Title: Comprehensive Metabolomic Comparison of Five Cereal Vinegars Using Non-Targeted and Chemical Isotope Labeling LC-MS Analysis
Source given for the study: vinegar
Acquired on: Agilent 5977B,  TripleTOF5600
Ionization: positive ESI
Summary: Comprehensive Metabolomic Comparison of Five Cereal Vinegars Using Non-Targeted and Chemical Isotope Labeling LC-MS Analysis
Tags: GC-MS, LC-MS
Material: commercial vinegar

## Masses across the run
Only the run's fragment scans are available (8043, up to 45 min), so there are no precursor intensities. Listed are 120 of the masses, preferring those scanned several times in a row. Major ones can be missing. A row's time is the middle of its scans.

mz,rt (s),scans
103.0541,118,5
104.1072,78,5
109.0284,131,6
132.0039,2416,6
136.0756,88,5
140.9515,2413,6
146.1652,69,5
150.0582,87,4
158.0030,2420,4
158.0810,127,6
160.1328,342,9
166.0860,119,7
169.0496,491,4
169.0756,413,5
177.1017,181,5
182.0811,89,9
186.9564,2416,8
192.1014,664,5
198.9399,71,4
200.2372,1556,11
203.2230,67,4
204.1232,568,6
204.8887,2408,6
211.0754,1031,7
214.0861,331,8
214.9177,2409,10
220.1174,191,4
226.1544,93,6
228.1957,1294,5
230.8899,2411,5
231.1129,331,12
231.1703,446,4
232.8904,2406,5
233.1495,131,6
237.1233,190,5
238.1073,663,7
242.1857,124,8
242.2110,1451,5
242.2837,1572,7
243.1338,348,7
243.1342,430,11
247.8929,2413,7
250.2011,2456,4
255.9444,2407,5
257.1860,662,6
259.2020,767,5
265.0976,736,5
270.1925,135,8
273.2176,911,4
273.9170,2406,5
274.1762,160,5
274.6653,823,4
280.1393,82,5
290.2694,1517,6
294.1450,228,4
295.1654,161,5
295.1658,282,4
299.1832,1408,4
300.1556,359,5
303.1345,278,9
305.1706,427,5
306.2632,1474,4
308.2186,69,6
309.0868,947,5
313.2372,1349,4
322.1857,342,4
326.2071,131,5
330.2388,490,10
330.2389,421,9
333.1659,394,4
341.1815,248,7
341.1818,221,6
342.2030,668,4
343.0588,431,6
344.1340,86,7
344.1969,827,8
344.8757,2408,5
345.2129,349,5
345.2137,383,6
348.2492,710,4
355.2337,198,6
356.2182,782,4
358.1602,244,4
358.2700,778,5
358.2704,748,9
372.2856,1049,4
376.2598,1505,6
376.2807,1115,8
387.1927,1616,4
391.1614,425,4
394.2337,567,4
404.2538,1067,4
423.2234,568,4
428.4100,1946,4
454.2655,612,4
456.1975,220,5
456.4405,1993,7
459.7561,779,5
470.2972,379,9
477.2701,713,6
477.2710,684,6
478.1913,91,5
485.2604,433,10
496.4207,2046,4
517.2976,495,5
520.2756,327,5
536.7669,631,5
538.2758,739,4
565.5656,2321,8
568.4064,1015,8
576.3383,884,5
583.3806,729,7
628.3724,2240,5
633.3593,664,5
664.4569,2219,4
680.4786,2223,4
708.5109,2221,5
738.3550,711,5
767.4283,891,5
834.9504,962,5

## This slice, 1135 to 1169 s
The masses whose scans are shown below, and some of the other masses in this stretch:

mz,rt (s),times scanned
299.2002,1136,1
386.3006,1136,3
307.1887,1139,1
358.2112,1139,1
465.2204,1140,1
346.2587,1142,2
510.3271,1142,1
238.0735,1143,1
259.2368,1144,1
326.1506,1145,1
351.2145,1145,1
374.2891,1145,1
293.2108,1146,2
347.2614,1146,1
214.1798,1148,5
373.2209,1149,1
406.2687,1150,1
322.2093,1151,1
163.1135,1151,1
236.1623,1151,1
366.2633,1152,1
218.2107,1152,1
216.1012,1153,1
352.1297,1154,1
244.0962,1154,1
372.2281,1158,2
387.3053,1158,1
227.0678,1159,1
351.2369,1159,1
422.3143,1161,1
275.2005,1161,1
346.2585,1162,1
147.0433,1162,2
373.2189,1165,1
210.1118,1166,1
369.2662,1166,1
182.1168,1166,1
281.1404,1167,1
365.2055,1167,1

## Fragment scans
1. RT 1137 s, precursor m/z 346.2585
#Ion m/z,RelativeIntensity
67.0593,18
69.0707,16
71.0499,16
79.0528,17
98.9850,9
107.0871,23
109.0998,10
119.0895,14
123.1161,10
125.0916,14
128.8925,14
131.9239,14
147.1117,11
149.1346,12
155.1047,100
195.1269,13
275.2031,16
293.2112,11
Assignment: Composition C18H36NO5+; not identified further. Some main peaks are unassigned, so the spectrum may be mixed.

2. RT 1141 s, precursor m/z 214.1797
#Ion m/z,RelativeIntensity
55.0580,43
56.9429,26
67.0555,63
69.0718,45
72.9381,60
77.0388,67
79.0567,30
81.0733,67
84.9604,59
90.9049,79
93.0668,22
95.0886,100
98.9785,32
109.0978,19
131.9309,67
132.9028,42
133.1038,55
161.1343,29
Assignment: Best ion formula, uncertain: C12H24NO2+. Some main peaks are unassigned, so the spectrum may be mixed.

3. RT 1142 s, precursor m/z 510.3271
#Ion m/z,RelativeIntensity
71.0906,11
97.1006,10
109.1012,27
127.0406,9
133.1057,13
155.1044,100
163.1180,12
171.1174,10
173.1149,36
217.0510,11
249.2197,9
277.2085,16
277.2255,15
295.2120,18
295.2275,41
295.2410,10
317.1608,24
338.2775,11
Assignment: Best ion formula, uncertain: C24H48NO10+. Some main peaks are unassigned, so the spectrum may be mixed.

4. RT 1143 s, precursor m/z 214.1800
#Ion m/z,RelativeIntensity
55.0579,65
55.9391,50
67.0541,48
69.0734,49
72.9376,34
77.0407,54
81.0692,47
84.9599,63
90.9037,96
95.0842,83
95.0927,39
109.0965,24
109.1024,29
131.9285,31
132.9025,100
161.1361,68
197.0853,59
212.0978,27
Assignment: Best ion formula, uncertain: C12H24NO2+. Some main peaks are unassigned, so the spectrum may be mixed.

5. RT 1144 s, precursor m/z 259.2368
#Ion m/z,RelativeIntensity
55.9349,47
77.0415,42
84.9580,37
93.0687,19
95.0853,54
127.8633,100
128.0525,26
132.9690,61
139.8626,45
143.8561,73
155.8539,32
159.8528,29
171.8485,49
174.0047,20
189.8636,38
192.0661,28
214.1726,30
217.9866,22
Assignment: No confident formula. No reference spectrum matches.

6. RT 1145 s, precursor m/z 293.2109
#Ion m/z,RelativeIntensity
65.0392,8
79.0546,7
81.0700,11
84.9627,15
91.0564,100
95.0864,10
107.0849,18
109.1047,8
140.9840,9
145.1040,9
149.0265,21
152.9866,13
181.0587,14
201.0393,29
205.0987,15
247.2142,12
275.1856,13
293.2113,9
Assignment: Best ion formula, uncertain: C18H29O3+.

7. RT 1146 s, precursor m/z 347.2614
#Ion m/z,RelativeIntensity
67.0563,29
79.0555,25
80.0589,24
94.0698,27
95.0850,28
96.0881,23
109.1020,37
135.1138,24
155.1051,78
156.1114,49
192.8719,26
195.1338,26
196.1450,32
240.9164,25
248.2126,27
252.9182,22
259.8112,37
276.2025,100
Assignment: Best ion formula, uncertain: C18H36NO5+. The selected precursor is its M+1 isotope peak.

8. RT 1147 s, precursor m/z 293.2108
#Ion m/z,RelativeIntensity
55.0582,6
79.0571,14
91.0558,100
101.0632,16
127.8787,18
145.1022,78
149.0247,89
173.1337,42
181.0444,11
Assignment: Composition C18H29O3+; not identified further. This scan alone may not settle the call.

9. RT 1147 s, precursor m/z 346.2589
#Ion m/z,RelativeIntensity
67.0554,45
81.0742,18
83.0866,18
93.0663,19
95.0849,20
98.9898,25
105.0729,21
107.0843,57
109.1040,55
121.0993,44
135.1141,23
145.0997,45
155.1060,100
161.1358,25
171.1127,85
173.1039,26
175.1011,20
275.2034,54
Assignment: Composition C18H36NO5+; not identified further. Some main peaks are unassigned, so the spectrum may be mixed.

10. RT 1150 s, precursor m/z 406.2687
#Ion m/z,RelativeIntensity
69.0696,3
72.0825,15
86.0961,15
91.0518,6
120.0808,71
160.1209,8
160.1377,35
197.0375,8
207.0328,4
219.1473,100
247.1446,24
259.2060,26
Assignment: Fragments with one fitting formula: 120.0808 C8H10N+, 86.0961 C5H12N+. No confident formula. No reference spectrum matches.

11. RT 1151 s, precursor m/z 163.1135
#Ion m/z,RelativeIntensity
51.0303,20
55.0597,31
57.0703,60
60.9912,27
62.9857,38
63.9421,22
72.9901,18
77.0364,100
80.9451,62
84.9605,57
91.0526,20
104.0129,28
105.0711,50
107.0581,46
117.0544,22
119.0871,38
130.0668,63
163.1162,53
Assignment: Fragments with one fitting formula: 57.0703 C4H9+. No confident formula. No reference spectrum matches.

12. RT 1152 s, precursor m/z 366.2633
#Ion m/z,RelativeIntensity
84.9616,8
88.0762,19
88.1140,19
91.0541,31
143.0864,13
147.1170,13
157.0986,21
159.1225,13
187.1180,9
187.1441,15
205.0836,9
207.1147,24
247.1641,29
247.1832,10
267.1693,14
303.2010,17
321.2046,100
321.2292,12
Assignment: Fragments with one fitting formula: 147.1170 C11H15+, 143.0864 C11H11+, 91.0541 C7H7+, 88.0762 C4H10NO+. No confident formula. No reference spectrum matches.

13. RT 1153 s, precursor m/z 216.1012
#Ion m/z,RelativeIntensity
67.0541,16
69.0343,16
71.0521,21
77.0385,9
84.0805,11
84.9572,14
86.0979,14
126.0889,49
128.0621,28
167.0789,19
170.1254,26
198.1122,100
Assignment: Best ion formula, uncertain: C13H14NO2+. This scan alone may not settle the call.

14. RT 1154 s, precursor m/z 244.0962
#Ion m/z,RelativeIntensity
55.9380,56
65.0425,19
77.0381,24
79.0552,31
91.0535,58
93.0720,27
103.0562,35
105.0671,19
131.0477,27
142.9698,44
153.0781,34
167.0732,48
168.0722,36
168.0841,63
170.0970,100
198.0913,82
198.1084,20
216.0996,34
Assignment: Ion C14H14NO3+, likely [M+H]+ of C14H13NO3; structure open.

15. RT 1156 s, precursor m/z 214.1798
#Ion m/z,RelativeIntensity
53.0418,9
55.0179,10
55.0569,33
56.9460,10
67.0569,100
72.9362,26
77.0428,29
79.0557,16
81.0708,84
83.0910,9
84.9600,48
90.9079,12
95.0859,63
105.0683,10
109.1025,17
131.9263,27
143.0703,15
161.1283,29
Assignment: Composition C12H24NO2+; not identified further. Some main peaks are unassigned, so the spectrum may be mixed.

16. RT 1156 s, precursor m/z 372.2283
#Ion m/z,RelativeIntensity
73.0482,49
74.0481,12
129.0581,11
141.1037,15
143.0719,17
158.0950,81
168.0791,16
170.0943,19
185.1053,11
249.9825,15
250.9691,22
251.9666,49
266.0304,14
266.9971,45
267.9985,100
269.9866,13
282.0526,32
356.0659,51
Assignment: Best ion formula, uncertain: C21H30N3O3+. Some main peaks are unassigned, so the spectrum may be mixed.

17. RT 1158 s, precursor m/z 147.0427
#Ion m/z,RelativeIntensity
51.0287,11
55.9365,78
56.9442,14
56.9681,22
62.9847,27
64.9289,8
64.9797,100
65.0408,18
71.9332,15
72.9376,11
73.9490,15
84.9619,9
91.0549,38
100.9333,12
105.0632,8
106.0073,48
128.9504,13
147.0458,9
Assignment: Fragments with one fitting formula: 91.0549 C7H7+. No confident formula. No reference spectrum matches.

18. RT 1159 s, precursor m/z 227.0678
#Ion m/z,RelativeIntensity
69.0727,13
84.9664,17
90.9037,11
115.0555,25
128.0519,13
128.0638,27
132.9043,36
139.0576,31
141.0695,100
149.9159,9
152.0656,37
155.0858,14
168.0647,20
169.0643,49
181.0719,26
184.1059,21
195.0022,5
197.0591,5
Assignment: Fragments with one fitting formula: 155.0858 C12H11+, 141.0695 C11H9+. No confident formula. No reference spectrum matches.

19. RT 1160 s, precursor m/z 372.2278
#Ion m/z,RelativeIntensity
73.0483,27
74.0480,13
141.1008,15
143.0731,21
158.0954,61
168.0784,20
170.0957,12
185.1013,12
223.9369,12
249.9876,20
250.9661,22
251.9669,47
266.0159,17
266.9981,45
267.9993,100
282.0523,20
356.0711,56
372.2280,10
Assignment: Best ion formula, uncertain: C21H30N3O3+. Some main peaks are unassigned, so the spectrum may be mixed.

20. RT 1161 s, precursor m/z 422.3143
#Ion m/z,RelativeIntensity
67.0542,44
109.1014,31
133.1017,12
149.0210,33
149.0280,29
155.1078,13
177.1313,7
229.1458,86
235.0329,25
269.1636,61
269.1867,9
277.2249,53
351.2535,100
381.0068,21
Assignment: Fragments with one fitting formula: 155.1078 C9H15O2+, 133.1017 C10H13+, 109.1014 C8H13+, 67.0542 C5H7+. No confident formula. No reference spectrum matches.

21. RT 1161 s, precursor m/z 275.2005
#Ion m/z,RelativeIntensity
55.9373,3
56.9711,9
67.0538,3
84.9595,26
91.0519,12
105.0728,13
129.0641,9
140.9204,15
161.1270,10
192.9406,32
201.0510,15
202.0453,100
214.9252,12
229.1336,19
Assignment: Composition C18H27O2+; not identified further. This scan alone may not settle the call. Some main peaks are unassigned, so the spectrum may be mixed.

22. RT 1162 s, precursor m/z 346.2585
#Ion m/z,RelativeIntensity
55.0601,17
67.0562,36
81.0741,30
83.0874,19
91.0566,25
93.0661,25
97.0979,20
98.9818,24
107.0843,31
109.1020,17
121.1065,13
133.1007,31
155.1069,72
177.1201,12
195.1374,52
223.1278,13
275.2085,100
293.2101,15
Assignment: Composition C18H36NO5+; not identified further. Some main peaks are unassigned, so the spectrum may be mixed.

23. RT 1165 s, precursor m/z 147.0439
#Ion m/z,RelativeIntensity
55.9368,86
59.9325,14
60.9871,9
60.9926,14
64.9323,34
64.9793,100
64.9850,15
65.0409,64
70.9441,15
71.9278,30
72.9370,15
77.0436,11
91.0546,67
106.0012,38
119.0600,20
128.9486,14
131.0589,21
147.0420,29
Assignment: Best ion formula, uncertain: C9H7O2+. Some main peaks are unassigned, so the spectrum may be mixed.

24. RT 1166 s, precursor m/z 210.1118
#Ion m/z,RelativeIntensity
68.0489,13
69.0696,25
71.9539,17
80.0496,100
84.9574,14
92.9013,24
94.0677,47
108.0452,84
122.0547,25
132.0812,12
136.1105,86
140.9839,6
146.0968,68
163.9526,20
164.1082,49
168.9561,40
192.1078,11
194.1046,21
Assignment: Composition C11H16NO3+; not identified further. This scan alone may not settle the call. Estimated probability 0.91.
Peak assignments: 164.1082 C10H14NO+ (CH2O2 lost) | 146.0968 C10H12N+ (CH2O2 + H2O lost) | 132.0812 C9H10N+ (C2H6O3 lost) | 108.0452 C6H6NO+ | 80.0496 C5H6N+ | 69.0696 C5H9+ | 68.0489 C4H6N+

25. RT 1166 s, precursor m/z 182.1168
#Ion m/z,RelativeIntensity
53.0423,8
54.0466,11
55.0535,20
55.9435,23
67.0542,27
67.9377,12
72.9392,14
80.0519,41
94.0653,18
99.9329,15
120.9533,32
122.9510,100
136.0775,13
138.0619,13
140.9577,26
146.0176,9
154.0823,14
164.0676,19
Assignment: Composition C10H16NO2+; not identified further. This scan alone may not settle the call. Some main peaks are unassigned, so the spectrum may be mixed.

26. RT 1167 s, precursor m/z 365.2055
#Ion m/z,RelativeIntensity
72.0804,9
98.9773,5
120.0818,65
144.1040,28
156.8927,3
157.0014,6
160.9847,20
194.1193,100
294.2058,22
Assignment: Best ion formula, uncertain: C19H29N2O5+. This scan alone may not settle the call.

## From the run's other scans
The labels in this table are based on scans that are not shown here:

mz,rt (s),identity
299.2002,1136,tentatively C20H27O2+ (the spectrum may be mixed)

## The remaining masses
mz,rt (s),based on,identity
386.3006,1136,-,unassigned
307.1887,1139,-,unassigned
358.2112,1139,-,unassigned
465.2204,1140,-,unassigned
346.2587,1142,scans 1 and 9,probably C18H36NO5+ (the spectrum may be mixed)
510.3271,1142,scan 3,tentatively C24H48NO10+ (the spectrum may be mixed)
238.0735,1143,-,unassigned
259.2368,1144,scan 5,unassigned
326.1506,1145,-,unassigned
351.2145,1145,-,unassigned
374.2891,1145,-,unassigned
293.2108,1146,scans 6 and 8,tentatively C18H29O3+
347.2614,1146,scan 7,perhaps an isotope peak of C18H36NO5+
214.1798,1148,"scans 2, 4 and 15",tentatively C12H24NO2+ (the spectrum may be mixed)
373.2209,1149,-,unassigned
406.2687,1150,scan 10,unassigned
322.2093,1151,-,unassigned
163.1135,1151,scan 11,unassigned
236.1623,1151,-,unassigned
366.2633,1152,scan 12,unassigned
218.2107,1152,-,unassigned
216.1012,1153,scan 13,tentatively C13H14NO2+
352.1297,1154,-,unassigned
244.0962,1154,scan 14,probably C14H13NO3 [M+H]+
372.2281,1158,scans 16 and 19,tentatively C21H30N3O3+ (the spectrum may be mixed)
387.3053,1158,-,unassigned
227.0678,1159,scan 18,unassigned
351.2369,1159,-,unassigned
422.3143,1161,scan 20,unassigned
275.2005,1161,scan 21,probably C18H27O2+ (the spectrum may be mixed)
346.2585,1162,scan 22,probably C18H36NO5+ (the spectrum may be mixed)
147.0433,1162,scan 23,tentatively C9H7O2+ (the spectrum may be mixed)
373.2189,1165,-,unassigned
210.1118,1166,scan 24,probably C11H16NO3+
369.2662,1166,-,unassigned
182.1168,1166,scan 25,probably C10H16NO2+ (the spectrum may be mixed)
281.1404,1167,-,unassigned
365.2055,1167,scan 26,tentatively C19H29N2O5+